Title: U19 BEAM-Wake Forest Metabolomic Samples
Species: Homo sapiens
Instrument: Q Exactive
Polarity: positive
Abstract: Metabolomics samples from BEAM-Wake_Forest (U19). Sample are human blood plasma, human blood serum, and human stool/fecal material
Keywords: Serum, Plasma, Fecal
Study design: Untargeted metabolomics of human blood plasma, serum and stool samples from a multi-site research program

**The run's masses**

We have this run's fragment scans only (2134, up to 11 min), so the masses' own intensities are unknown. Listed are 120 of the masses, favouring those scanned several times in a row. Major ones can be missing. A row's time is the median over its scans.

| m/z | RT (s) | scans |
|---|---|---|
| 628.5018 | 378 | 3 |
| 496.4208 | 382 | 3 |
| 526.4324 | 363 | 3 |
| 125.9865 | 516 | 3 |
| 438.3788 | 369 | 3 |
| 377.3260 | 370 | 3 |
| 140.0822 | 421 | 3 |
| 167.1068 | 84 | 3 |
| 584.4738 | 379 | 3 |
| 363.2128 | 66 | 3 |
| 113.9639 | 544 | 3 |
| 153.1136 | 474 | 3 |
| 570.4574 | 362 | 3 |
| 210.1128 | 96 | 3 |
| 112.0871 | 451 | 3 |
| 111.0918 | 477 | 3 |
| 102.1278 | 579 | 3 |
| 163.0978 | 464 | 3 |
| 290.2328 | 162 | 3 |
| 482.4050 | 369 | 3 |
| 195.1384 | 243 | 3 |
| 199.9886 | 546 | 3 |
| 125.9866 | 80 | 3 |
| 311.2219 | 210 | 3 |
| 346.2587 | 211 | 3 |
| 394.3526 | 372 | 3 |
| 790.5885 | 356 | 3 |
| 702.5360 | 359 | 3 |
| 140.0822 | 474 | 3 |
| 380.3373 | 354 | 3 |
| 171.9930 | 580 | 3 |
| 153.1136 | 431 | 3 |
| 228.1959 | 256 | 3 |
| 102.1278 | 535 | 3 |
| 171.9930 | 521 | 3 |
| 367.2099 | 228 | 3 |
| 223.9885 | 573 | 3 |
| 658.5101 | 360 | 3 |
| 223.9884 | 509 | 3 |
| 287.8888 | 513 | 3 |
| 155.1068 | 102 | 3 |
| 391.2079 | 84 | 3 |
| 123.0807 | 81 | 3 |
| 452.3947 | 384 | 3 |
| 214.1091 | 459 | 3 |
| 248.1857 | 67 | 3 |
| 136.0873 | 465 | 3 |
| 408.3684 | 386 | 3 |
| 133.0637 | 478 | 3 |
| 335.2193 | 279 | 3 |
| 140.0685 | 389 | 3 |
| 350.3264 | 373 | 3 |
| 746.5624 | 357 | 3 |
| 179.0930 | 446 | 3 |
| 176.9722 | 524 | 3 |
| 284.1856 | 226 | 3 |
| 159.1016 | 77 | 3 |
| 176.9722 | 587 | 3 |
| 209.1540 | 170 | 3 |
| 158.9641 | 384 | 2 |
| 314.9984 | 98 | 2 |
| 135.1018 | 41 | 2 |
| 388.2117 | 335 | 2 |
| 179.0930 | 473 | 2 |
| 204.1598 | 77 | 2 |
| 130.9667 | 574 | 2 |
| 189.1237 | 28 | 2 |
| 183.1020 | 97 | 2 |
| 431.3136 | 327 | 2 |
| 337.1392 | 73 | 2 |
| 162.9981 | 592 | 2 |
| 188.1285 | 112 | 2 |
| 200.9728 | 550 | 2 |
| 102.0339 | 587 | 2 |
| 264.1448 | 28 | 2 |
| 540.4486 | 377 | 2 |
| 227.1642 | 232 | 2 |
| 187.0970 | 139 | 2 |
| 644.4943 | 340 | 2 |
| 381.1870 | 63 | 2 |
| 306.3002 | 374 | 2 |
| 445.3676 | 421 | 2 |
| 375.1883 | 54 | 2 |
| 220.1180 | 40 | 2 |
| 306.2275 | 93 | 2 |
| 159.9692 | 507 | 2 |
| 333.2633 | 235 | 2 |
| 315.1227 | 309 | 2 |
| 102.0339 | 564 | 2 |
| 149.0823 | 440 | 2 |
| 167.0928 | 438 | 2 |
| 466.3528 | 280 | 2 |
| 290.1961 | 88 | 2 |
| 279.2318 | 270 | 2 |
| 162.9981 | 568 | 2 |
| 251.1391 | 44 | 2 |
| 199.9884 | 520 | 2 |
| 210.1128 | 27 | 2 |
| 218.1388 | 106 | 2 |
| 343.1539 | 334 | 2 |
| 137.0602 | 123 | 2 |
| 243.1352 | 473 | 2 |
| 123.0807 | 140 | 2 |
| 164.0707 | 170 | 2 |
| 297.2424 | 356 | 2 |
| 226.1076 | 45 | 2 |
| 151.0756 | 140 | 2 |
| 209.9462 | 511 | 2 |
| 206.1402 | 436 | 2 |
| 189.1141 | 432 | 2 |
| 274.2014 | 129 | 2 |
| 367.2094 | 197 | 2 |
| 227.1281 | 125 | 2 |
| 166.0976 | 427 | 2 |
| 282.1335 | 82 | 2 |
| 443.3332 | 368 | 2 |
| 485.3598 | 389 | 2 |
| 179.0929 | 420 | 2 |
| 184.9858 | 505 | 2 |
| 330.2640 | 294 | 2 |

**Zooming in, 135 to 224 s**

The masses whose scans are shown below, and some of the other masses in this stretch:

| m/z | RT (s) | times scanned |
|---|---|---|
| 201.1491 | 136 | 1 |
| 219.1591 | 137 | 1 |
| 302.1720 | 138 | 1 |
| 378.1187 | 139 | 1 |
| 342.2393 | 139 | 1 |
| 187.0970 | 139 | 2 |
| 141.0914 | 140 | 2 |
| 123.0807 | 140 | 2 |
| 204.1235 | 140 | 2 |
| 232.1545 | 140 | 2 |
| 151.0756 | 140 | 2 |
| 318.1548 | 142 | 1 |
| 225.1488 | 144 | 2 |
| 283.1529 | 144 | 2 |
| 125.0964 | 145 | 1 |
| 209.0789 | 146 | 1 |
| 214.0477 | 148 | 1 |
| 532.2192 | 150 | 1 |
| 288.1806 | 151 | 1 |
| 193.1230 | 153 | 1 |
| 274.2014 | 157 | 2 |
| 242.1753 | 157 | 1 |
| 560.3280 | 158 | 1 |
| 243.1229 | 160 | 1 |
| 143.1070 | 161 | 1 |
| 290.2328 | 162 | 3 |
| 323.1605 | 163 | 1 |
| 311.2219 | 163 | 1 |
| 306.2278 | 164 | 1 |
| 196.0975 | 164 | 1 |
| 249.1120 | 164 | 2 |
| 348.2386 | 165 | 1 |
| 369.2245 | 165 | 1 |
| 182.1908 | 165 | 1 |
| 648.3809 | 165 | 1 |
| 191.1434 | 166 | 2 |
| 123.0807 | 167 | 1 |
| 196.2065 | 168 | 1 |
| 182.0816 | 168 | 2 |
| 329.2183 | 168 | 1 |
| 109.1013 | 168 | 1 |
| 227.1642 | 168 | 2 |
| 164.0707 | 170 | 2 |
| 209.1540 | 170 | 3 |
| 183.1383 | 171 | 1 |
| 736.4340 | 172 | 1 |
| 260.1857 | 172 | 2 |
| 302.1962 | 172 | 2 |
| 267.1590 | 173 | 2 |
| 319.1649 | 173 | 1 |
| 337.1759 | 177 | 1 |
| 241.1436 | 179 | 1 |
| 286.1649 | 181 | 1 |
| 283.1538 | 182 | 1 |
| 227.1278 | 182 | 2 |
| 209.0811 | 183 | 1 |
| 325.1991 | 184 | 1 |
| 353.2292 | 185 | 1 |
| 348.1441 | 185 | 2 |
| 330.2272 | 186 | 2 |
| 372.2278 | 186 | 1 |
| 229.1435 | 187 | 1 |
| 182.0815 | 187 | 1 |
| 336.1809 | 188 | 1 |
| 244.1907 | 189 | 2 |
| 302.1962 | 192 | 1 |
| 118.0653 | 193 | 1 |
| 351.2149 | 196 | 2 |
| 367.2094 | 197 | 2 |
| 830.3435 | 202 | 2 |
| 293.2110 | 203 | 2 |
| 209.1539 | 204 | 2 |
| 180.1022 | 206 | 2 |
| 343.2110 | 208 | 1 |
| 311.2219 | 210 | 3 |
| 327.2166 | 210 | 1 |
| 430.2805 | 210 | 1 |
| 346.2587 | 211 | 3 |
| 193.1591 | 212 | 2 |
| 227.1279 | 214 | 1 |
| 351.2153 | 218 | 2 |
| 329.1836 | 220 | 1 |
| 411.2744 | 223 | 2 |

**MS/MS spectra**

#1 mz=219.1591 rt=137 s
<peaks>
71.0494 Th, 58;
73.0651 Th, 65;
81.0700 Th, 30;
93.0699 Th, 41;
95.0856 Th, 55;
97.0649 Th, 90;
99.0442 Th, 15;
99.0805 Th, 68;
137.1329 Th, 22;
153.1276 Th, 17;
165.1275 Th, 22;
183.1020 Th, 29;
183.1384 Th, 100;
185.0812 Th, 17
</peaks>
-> Likely formula C11H22O4 ([M+H]+, ion C11H23O4+). (p = 0.92).
Peak assignments:
183.1384: C11H19O2+ loss of 2 H2O
165.1275: C11H17O+ loss of 3 H2O
153.1276: C10H17O+
137.1329: C10H17+
99.0805: C6H11O+ loss of C5H12O3
99.0442: C5H7O2+
97.0649: C6H9O+
95.0856: C7H11+
93.0699: C7H9+
81.0700: C6H9+
73.0651: C4H9O+ loss of C7H14O3
71.0494: C4H7O+ loss of C7H16O3

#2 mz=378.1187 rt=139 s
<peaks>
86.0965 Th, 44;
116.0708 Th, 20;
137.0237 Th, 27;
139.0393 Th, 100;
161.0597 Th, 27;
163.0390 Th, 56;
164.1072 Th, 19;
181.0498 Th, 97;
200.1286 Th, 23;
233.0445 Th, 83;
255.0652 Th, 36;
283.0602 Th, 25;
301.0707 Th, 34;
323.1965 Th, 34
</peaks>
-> Ion formula C18H20NO8+; adduct and structure open. (p = 0.98).
Peak assignments:
301.0707: C16H13O6+ loss of C2H7NO2
283.0602: C16H11O5+
255.0652: C15H11O4+ loss of C3H9NO4
233.0445: C12H9O5+ loss of C6H11NO3
181.0498: C9H9O4+ loss of C9H11NO4
164.1072: C10H14NO+
163.0390: C9H7O3+
161.0597: C10H9O2+
139.0393: C7H7O3+
137.0237: C7H5O3+

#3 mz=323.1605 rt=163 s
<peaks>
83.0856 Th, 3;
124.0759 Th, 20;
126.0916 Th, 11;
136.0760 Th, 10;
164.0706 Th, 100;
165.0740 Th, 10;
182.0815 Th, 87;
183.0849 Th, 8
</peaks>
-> Best ion formula, uncertain: C16H23N2O5+. (p = 0.51).
Peak assignments:
182.0815: C9H12NO3+ loss of C7H11NO2
164.0706: C9H10NO2+ loss of C7H13NO3
136.0760: C8H10NO+ loss of C8H13NO4
126.0916: C7H12NO+ loss of C9H11NO4
124.0759: C7H10NO+ loss of C9H13NO4

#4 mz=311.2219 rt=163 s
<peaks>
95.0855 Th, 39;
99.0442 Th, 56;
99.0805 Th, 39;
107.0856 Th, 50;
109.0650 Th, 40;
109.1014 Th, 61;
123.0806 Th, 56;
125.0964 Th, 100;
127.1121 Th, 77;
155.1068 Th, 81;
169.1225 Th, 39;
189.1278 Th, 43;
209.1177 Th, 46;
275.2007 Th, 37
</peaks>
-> Mass differences fit 2 H2O to 275.2007. By mass alone: 169.1225 C10H17O2+, 155.1068 C9H15O2+, 127.1121 C8H15O+, 125.0964 C8H13O+, 123.0806 C8H11O+, 109.1014 C8H13+, 109.0650 C7H9O+, 107.0856 C8H11+, 99.0805 C6H11O+, 99.0442 C5H7O2+, 95.0855 C7H11+. Formula: undetermined. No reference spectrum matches.

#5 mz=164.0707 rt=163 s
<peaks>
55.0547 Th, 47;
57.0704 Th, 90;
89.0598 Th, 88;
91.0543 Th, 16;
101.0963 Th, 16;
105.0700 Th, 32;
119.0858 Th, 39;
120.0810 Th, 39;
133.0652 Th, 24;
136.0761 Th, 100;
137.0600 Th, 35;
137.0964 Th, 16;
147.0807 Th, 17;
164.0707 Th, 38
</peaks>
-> Ion formula C9H10NO2+; adduct and structure open.

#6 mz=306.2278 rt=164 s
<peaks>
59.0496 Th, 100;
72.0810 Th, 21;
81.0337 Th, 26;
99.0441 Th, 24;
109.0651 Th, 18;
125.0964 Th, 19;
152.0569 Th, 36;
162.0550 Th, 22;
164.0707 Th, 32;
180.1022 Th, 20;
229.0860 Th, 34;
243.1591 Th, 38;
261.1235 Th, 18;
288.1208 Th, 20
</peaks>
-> Ion formula C15H32NO5+; adduct and structure open. A better scan would help confirm this. (p = 0.92).
Peak assignments:
243.1591: C13H23O4+
125.0964: C8H13O+
109.0651: C7H9O+
99.0441: C5H7O2+
81.0337: C5H5O+
59.0496: C3H7O+

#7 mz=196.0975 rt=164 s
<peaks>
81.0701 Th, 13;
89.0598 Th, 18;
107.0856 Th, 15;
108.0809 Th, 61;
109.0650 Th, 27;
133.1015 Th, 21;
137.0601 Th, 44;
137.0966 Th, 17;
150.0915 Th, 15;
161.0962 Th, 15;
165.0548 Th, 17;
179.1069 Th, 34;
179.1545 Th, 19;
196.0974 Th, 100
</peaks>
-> Likely formula C10H13NO3 ([M+H]+, ion C10H14NO3+). (p = 0.84).
Peak assignments:
196.0974: C10H14NO3+ (precursor)
165.0548: C9H9O3+ loss of CH5N
150.0915: C9H12NO+ loss of CH2O2
137.0966: C9H13O+ loss of CHNO2
137.0601: C8H9O2+ loss of C2H5NO
109.0650: C7H9O+ loss of C3H5NO2
108.0809: C7H10N+ loss of C3H4O3
107.0856: C8H11+ loss of C2H3NO3
89.0598: C4H9O2+ loss of C6H5NO
81.0701: C6H9+ loss of C4H5NO3

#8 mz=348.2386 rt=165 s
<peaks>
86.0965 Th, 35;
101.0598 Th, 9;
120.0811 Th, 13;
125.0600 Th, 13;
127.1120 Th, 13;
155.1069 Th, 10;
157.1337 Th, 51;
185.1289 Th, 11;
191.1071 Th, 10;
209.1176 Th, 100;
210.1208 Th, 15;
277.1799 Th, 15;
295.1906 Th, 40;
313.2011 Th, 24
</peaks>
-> Ion formula C17H34NO6+; adduct and structure open. Much of the strong signal is not assigned to this ion.

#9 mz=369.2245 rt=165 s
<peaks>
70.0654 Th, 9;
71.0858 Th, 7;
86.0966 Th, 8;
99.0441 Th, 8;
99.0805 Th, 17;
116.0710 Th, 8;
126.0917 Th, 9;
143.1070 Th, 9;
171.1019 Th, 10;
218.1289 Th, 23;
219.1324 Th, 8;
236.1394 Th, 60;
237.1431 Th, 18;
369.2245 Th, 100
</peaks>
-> By mass alone: 171.1019 C9H15O3+, 143.1070 C8H15O2+, 126.0917 C7H12NO+, 116.0710 C5H10NO2+, 99.0805 C6H11O+, 99.0441 C5H7O2+, 86.0966 C5H12N+, 71.0858 C5H11+, 70.0654 C4H8N+. Formula: undetermined. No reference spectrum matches.

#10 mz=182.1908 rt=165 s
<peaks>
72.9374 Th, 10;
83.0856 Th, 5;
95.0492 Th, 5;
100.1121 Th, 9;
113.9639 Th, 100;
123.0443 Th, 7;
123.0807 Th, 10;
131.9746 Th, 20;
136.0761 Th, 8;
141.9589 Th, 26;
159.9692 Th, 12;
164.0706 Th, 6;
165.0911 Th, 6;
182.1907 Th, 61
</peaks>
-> Best ion formula, uncertain: C12H24N+. Much of the strong signal is not assigned to this ion.

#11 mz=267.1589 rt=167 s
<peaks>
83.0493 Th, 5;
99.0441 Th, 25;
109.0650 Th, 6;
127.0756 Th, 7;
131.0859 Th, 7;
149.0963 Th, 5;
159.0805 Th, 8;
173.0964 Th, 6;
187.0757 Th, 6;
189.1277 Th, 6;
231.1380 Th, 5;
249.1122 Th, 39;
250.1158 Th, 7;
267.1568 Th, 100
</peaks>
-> Mass differences fit 2 H2O to 231.1380. By mass alone: 149.0963 C10H13O+, 131.0859 C10H11+, 127.0756 C7H11O2+, 109.0650 C7H9O+, 99.0441 C5H7O2+, 83.0493 C5H7O+. Formula: undetermined. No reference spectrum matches.

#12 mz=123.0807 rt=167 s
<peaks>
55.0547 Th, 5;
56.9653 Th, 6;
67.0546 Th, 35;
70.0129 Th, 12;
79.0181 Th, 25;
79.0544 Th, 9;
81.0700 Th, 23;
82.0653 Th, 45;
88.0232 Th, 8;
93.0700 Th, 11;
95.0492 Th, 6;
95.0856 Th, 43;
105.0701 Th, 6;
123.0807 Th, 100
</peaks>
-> Likely formula C8H10O ([M+H]+, ion C8H11O+). (p = 0.83).
Peak assignments:
123.0807: C8H11O+ (precursor)
105.0701: C8H9+ loss of H2O
95.0856: C7H11+ loss of CO
95.0492: C6H7O+ loss of C2H4
93.0700: C7H9+ loss of CH2O
81.0700: C6H9+ loss of C2H2O
79.0544: C6H7+ loss of C2H4O
79.0181: C5H3O+ loss of C3H8
67.0546: C5H7+ loss of C3H4O
55.0547: C4H7+ loss of C4H4O

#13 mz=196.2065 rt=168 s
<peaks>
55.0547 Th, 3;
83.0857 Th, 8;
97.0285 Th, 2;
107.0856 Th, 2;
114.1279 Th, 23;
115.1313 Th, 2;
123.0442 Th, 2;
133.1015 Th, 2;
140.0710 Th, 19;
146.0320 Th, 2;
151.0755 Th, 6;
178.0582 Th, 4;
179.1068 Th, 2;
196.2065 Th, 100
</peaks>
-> Best ion formula, uncertain: C13H26N+. A better scan would help confirm this.

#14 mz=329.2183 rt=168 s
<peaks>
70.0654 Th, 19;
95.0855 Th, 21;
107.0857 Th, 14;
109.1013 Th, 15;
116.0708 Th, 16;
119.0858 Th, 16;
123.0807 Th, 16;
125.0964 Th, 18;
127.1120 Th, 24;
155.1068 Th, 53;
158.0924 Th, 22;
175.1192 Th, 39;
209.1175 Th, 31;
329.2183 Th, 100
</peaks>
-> Likely formula C15H28N4O4 ([M+H]+, ion C15H29N4O4+). (p = 0.87). Likely class: Carboxylic acids and derivatives. A better scan would help confirm this.
Peak assignments:
329.2183: C15H29N4O4+ (precursor)
209.1175: C12H17O3+ loss of C3H12N4O
175.1192: C6H15N4O2+ loss of C9H14O2
158.0924: C6H12N3O2+ loss of C9H17NO2
155.1068: C9H15O2+ loss of C6H14N4O2
127.1120: C8H15O+
125.0964: C8H13O+
123.0807: C8H11O+
119.0858: C9H11+
116.0708: C5H10NO2+
109.1013: C8H13+
107.0857: C8H11+
95.0855: C7H11+
70.0654: C4H8N+

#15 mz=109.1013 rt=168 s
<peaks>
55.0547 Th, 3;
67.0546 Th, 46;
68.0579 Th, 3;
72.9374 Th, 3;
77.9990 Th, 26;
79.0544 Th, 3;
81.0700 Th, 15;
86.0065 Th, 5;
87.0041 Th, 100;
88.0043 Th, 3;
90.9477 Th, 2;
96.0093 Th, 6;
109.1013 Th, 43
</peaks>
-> Ion formula C8H13+; adduct and structure open. A better scan would help confirm this. Much of the strong signal is not assigned to this ion.

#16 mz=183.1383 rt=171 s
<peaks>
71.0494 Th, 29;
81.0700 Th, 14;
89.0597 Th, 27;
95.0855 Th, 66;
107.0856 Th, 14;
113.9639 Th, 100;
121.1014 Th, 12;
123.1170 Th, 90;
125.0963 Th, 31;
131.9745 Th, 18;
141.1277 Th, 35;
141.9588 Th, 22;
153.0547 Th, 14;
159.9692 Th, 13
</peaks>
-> Likely formula C11H18O2 ([M+H]+, ion C11H19O2+). (p = 0.86).
Peak assignments:
141.1277: C9H17O+ loss of C2H2O
125.0963: C8H13O+ loss of C3H6O
123.1170: C9H15+ loss of C2H4O2
121.1014: C9H13+ loss of C2H6O2
107.0856: C8H11+ loss of C3H8O2
95.0855: C7H11+ loss of C4H8O2
81.0700: C6H9+ loss of C5H10O2
71.0494: C4H7O+ loss of C7H12O

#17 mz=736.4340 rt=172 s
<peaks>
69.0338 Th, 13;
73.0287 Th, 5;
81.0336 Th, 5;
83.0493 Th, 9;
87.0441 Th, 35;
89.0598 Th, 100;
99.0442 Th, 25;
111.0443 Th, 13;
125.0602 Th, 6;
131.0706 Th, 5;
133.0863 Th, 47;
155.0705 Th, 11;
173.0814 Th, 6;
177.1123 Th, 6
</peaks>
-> Likely formula C32H62O17 ([M+NH4]+, ion C32H66NO17+). (p = 0.87).
Peak assignments:
177.1123: C8H17O4+
173.0814: C8H13O4+
155.0705: C8H11O3+
133.0863: C6H13O3+
131.0706: C6H11O3+
125.0602: C7H9O2+
111.0443: C6H7O2+
99.0442: C5H7O2+
89.0598: C4H9O2+
87.0441: C4H7O2+
83.0493: C5H7O+
81.0336: C5H5O+
73.0287: C3H5O2+
69.0338: C4H5O+
Chance of each structure for C32H62O17 [M+NH4]+:
OCCOCCOCCOCCOCCOCCOCCOC1COC2C(OCCOCCOCCOCCOCCOCCO)COC12 (in silico), p=0.12
something else, p=0.88

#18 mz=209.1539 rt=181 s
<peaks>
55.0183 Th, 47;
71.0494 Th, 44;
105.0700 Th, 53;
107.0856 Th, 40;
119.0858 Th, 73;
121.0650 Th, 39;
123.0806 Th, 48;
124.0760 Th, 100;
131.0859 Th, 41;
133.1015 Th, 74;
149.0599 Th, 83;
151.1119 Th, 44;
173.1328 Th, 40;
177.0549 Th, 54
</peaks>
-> Ion formula C13H21O2+; adduct and structure open. (p = 1.00).
Peak assignments:
173.1328: C13H17+ loss of 2 H2O
151.1119: C10H15O+ loss of C3H6O
133.1015: C10H13+ loss of C3H8O2
131.0859: C10H11+
123.0806: C8H11O+ loss of C5H10O
121.0650: C8H9O+ loss of C5H12O
119.0858: C9H11+ loss of C4H10O2
107.0856: C8H11+ loss of C5H10O2
105.0700: C8H9+ loss of C5H12O2
71.0494: C4H7O+ loss of C9H14O
55.0183: C3H3O+ loss of C10H18O

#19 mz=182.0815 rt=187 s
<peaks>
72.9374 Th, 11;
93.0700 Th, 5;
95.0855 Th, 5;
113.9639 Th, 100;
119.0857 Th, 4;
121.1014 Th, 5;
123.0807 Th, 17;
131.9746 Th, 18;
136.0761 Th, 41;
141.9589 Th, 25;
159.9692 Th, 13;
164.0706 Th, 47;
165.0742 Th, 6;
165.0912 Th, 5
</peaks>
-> Likely formula C9H11NO3 ([M+H]+, ion C9H12NO3+). Much of the strong signal is not assigned to this ion.

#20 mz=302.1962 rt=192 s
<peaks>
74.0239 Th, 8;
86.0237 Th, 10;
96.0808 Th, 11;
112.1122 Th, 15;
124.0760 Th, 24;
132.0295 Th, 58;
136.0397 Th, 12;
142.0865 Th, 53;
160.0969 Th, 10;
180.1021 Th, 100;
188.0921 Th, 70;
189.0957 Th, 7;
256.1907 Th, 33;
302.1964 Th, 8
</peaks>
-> Likely formula C15H27NO5 ([M+H]+, ion C15H28NO5+). (p = 0.97). Likely class: Carboxylic acids and derivatives.
Peak assignments:
302.1964: C15H28NO5+ (precursor)
256.1907: C14H26NO3+ loss of CH2O2
188.0921: C8H14NO4+ loss of C7H14O
160.0969: C7H14NO3+ loss of C8H14O2
142.0865: C7H12NO2+ loss of C8H16O3
136.0397: C7H6NO2+
132.0295: C4H6NO4+ loss of C11H22O
124.0760: C7H10NO+ loss of C8H18O4
112.1122: C7H14N+ loss of C8H14O5
96.0808: C6H10N+
86.0237: C3H4NO2+
74.0239: C2H4NO2+

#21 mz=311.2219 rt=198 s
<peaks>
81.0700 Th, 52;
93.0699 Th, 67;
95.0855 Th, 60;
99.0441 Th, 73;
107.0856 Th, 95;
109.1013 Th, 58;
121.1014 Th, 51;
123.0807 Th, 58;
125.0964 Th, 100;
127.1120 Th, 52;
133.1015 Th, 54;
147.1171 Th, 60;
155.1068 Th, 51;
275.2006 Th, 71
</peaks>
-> Ion formula C18H31O4+; adduct and structure open. (p = 0.96).
Peak assignments:
275.2006: C18H27O2+ loss of 2 H2O
155.1068: C9H15O2+ loss of C9H16O2
147.1171: C11H15+ loss of C7H16O4
133.1015: C10H13+ loss of C8H18O4
127.1120: C8H15O+ loss of C10H16O3
125.0964: C8H13O+ loss of C10H18O3
123.0807: C8H11O+ loss of C10H20O3
121.1014: C9H13+ loss of C9H18O4
109.1013: C8H13+
107.0856: C8H11+
99.0441: C5H7O2+
95.0855: C7H11+
93.0699: C7H9+
81.0700: C6H9+

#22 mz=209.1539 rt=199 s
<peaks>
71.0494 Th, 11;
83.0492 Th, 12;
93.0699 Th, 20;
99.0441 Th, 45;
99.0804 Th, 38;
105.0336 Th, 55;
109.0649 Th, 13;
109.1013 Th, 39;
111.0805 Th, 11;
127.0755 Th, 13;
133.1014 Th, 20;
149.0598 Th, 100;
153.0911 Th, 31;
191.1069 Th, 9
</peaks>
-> Likely formula C13H20O2 ([M+H]+, ion C13H21O2+). (p = 0.87).
Peak assignments:
153.0911: C9H13O2+ loss of C4H8
133.1014: C10H13+ loss of C3H8O2
127.0755: C7H11O2+ loss of C6H10
111.0805: C7H11O+ loss of C6H10O
109.1013: C8H13+ loss of C5H8O2
109.0649: C7H9O+ loss of C6H12O
105.0336: C7H5O+
99.0804: C6H11O+ loss of C7H10O
99.0441: C5H7O2+ loss of C8H14
93.0699: C7H9+ loss of C6H12O2
83.0492: C5H7O+ loss of C8H14O
71.0494: C4H7O+ loss of C9H14O

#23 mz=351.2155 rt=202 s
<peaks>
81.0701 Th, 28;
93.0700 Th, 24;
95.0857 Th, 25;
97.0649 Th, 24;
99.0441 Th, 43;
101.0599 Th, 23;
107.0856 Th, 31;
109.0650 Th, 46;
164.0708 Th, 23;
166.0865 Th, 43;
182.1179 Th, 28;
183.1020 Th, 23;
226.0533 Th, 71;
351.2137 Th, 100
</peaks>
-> By mass alone: 109.0650 C7H9O+, 107.0856 C8H11+, 101.0599 C5H9O2+, 99.0441 C5H7O2+, 97.0649 C6H9O+, 95.0857 C7H11+, 93.0700 C7H9+, 81.0701 C6H9+. Formula: undetermined. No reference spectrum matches.

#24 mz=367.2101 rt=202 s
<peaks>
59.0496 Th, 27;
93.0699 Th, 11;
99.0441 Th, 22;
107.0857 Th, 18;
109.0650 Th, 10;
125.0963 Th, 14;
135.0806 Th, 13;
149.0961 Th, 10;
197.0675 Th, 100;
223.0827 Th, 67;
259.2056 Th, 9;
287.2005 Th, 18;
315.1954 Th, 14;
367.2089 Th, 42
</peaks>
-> Best ion formula, uncertain: C20H31O6+. A better scan would help confirm this.

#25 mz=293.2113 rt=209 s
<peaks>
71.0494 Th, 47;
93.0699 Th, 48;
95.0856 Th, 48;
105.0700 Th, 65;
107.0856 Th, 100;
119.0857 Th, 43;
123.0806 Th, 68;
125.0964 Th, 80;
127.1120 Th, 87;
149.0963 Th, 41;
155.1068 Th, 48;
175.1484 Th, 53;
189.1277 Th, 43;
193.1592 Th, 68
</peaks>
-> Ion formula C18H29O3+; adduct and structure open. (p = 1.00).
Peak assignments:
193.1592: C13H21O+ loss of C5H8O2
189.1277: C13H17O+ loss of C5H12O2
175.1484: C13H19+ loss of C5H10O3
155.1068: C9H15O2+ loss of C9H14O
149.0963: C10H13O+ loss of C8H16O2
127.1120: C8H15O+ loss of C10H14O2
125.0964: C8H13O+ loss of C10H16O2
123.0806: C8H11O+ loss of C10H18O2
119.0857: C9H11+ loss of C9H18O3
107.0856: C8H11+ loss of C10H18O3
105.0700: C8H9+ loss of C10H20O3
95.0856: C7H11+ loss of C11H18O3
93.0699: C7H9+
71.0494: C4H7O+

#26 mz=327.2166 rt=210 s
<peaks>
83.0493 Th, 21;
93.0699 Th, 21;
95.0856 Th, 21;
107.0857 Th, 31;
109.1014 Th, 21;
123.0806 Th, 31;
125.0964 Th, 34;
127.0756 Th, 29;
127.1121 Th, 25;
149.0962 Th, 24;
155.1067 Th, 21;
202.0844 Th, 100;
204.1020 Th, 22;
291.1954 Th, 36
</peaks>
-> Best ion formula, uncertain: C18H31O5+. (p = 0.59).
Peak assignments:
291.1954: C18H27O3+ loss of 2 H2O
155.1067: C9H15O2+ loss of C9H16O3
149.0962: C10H13O+ loss of C8H18O4
127.1121: C8H15O+
127.0756: C7H11O2+
125.0964: C8H13O+
123.0806: C8H11O+
109.1014: C8H13+
107.0857: C8H11+
95.0856: C7H11+
93.0699: C7H9+
83.0493: C5H7O+
Chance of each structure for C18H30O5 [M+H]+:
Antibiotic A 121, C=CC(C)(C)C1(C)OC=CC1(C)CC(=O)C(O)C(OC)C(C)O, p=0.15
something else, p=0.85

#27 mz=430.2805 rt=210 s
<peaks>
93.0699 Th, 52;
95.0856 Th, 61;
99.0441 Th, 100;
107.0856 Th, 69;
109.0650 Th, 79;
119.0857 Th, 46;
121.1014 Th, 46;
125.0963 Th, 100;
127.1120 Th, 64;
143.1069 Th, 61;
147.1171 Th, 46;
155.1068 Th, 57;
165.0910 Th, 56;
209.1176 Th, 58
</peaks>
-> Ion formula C22H40NO7+; adduct and structure open. (p = 0.99).
Peak assignments:
209.1176: C12H17O3+
165.0910: C10H13O2+
155.1068: C9H15O2+
147.1171: C11H15+
143.1069: C8H15O2+
127.1120: C8H15O+
125.0963: C8H13O+
121.1014: C9H13+
119.0857: C9H11+
109.0650: C7H9O+
107.0856: C8H11+
99.0441: C5H7O2+
95.0856: C7H11+
93.0699: C7H9+

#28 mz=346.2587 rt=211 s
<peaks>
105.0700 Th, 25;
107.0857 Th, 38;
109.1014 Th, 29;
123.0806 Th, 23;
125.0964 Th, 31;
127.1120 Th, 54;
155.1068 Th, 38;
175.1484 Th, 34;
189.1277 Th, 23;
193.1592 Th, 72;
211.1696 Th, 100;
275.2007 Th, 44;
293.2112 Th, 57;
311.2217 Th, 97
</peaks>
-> Likely formula C18H32O5 ([M+NH4]+, ion C18H36NO5+). (p = 0.92).
Peak assignments:
311.2217: C18H31O4+ loss of H2O + NH3
293.2112: C18H29O3+ loss of 2 H2O + NH3
275.2007: C18H27O2+
211.1696: C13H23O2+ loss of C5H13NO3
189.1277: C13H17O+
175.1484: C13H19+
155.1068: C9H15O2+ loss of C9H21NO3
127.1120: C8H15O+
125.0964: C8H13O+
123.0806: C8H11O+
109.1014: C8H13+
107.0857: C8H11+
105.0700: C8H9+

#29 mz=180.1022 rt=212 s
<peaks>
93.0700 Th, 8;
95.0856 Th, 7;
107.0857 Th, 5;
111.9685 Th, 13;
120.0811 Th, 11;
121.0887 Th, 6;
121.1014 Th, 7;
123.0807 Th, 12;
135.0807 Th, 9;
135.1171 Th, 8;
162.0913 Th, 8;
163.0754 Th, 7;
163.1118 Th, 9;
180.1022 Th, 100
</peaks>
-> Ion formula C10H14NO2+; adduct and structure open. (p = 1.00).
Peak assignments:
180.1022: C10H14NO2+ (precursor)
163.0754: C10H11O2+ loss of NH3
162.0913: C10H12NO+ loss of H2O
135.0807: C9H11O+ loss of CH3NO
123.0807: C8H11O+ loss of C2H3NO
121.1014: C9H13+ loss of CHNO2
121.0887: C8H11N+•
120.0811: C8H10N+ loss of C2H4O2
107.0857: C8H11+ loss of C2H3NO2
95.0856: C7H11+ loss of C3H3NO2
93.0700: C7H9+ loss of C3H5NO2

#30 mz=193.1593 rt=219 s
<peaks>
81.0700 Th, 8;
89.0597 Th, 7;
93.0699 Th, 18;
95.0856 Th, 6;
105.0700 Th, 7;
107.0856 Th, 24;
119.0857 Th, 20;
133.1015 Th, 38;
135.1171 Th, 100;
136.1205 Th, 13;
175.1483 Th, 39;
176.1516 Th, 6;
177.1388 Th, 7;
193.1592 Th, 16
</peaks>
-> Likely formula C13H20O ([M+H]+, ion C13H21O+). (p = 0.79).
Peak assignments:
193.1592: C13H21O+ (precursor)
175.1483: C13H19+ loss of H2O
135.1171: C10H15+ loss of C3H6O
133.1015: C10H13+ loss of C3H8O
119.0857: C9H11+ loss of C4H10O
107.0856: C8H11+ loss of C5H10O
105.0700: C8H9+ loss of C5H12O
95.0856: C7H11+ loss of C6H10O
93.0699: C7H9+ loss of C6H12O
81.0700: C6H9+ loss of C7H12O
Chance of each structure for C13H20O [M+H]+:
Ionone, CC(=O)C=CC1C(C)=CCCC1(C)C, p=0.10
1-(3-methyl-6-prop-1-en-2-ylcyclohex-2-en-1-yl)propan-2-one, C=C(C)C1CCC(C)=CC1CC(C)=O, p=0.05
pseudoionone, CC(=O)C=CC=C(C)CCC=C(C)C, p=0.04
something else, p=0.81

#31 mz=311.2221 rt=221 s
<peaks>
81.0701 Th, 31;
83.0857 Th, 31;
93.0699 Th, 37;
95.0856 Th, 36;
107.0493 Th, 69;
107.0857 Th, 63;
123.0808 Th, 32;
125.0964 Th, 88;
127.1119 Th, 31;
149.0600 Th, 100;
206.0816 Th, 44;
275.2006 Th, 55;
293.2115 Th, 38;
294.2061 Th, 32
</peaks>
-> Ion formula C18H31O4+; adduct and structure open. (p = 0.99).
Peak assignments:
293.2115: C18H29O3+ loss of H2O
275.2006: C18H27O2+ loss of 2 H2O
149.0600: C9H9O2+
127.1119: C8H15O+ loss of C10H16O3
125.0964: C8H13O+ loss of C10H18O3
123.0808: C8H11O+ loss of C10H20O3
107.0857: C8H11+
107.0493: C7H7O+
95.0856: C7H11+
93.0699: C7H9+
83.0857: C6H11+
81.0701: C6H9+

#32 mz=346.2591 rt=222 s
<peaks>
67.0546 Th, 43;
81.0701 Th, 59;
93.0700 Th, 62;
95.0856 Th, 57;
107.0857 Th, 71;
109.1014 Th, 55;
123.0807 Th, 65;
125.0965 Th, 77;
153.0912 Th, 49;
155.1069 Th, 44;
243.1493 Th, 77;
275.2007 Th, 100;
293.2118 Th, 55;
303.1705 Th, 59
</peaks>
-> Likely formula C18H32O5 ([M+NH4]+, ion C18H36NO5+). (p = 0.98). Likely class: Fatty Acyls.
Peak assignments:
293.2118: C18H29O3+ loss of 2 H2O + NH3
275.2007: C18H27O2+
155.1069: C9H15O2+ loss of C9H21NO3
153.0912: C9H13O2+
125.0965: C8H13O+
123.0807: C8H11O+
109.1014: C8H13+
107.0857: C8H11+
95.0856: C7H11+
93.0700: C7H9+
81.0701: C6H9+
67.0546: C5H7+

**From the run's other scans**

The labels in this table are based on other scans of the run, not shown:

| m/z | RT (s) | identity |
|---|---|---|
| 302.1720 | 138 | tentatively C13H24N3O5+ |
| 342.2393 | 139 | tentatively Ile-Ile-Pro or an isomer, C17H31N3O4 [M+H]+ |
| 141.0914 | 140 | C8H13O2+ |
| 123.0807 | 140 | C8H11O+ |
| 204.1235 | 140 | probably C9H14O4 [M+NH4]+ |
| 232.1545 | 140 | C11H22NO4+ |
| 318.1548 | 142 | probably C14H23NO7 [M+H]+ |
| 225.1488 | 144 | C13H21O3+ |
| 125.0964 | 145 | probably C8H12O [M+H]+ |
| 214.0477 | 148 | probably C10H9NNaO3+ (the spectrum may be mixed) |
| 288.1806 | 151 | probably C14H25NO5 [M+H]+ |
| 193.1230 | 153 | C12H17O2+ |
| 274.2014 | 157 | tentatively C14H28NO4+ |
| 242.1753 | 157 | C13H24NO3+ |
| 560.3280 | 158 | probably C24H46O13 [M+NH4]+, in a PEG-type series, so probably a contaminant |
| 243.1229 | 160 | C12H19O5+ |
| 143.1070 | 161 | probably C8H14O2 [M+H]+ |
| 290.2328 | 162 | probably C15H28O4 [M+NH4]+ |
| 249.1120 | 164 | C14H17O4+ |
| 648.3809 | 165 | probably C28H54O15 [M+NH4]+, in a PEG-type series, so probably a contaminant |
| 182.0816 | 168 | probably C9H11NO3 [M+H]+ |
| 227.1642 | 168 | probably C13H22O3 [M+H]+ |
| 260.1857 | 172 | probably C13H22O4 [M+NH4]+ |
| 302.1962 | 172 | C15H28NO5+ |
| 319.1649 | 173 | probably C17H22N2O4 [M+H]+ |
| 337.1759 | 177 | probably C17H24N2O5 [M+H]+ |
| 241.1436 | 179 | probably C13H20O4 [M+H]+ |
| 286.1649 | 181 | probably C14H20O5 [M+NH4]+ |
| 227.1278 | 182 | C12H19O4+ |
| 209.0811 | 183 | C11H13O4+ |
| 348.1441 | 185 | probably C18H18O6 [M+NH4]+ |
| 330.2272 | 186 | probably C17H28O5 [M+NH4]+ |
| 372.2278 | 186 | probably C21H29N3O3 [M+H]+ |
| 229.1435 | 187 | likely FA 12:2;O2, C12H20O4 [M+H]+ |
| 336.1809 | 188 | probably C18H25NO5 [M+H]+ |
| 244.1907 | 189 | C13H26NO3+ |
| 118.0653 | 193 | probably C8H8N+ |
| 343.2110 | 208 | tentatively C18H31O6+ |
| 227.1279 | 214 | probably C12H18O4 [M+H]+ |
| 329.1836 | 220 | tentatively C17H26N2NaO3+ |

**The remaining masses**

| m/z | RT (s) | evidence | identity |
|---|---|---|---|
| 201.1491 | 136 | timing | probably [M+H-H2O]+ of the molecule that gives 219.1591 (C11H22O4) |
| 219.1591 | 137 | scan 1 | probably C11H22O4 [M+H]+ |
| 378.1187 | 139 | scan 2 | C18H20NO8+ |
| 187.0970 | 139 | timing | probably [M+H]+ of the molecule that gives 204.1235 (C9H14O4) |
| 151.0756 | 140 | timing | probably [M+H-2H2O]+ of the molecule that gives 204.1235 (C9H14O4) |
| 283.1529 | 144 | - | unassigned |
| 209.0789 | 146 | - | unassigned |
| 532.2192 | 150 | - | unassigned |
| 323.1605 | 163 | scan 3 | tentatively C16H23N2O5+ |
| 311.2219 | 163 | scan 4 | unassigned |
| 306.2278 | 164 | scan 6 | probably C15H32NO5+ |
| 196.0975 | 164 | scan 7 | probably C10H13NO3 [M+H]+ |
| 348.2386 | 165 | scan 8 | probably C17H34NO6+ (the spectrum may be mixed) |
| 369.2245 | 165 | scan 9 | unassigned |
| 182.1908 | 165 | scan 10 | tentatively C12H24N+ (the spectrum may be mixed) |
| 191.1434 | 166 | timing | probably [M+H-2H2O]+ of the molecule that gives 227.1642 (C13H22O3) |
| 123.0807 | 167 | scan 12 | probably C8H10O [M+H]+ |
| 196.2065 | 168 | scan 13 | tentatively C13H26N+ |
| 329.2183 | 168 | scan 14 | probably C15H28N4O4 [M+H]+ |
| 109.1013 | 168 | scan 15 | probably C8H13+ (the spectrum may be mixed) |
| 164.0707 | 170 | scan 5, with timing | probably [M+H-H2O]+ of the molecule that gives 182.0816 (C9H11NO3) |
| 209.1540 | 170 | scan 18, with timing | probably [M+H-H2O]+ of the molecule that gives 227.1642 (C13H22O3) |
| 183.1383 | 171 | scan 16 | probably C11H18O2 [M+H]+ |
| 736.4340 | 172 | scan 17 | probably C32H62O17 [M+NH4]+, in a PEG-type series, so probably a contaminant |
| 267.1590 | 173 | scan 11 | unassigned |
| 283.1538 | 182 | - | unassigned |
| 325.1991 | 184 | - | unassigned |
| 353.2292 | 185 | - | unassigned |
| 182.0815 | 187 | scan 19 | probably C9H11NO3 [M+H]+ (the spectrum may be mixed) |
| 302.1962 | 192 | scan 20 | probably C15H27NO5 [M+H]+ |
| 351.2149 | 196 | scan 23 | unassigned |
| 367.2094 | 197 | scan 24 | tentatively C20H31O6+ |
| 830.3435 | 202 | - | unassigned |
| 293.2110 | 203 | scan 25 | C18H29O3+ |
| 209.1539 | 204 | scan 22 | probably C13H20O2 [M+H]+ |
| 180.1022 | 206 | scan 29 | C10H14NO2+ |
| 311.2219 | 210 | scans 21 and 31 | C18H31O4+ |
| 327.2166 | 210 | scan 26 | tentatively C18H31O5+ |
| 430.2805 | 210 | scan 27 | C22H40NO7+ |
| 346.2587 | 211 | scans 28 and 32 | probably C18H32O5 [M+NH4]+ |
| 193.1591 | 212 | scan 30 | probably C13H20O [M+H]+ |
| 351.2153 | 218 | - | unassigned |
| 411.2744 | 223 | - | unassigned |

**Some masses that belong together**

- At 137 s, 2 masses probably come from one molecule, C11H22O4: 219.1591 [M+H]+ and 201.1491 [M+H-H2O]+.
- At 140 s, 3 masses probably come from one molecule, C9H14O4: 204.1235 [M+NH4]+, 187.0970 [M+H]+ and 151.0756 [M+H-2H2O]+.
- At 168 s, 2 masses probably come from one molecule, C9H11NO3: 182.0816 [M+H]+ and 164.0707 [M+H-H2O]+.
- At 168 s, 3 masses probably come from one molecule, C13H22O3: 227.1642 [M+H]+, 209.1540 [M+H-H2O]+ and 191.1434 [M+H-2H2O]+.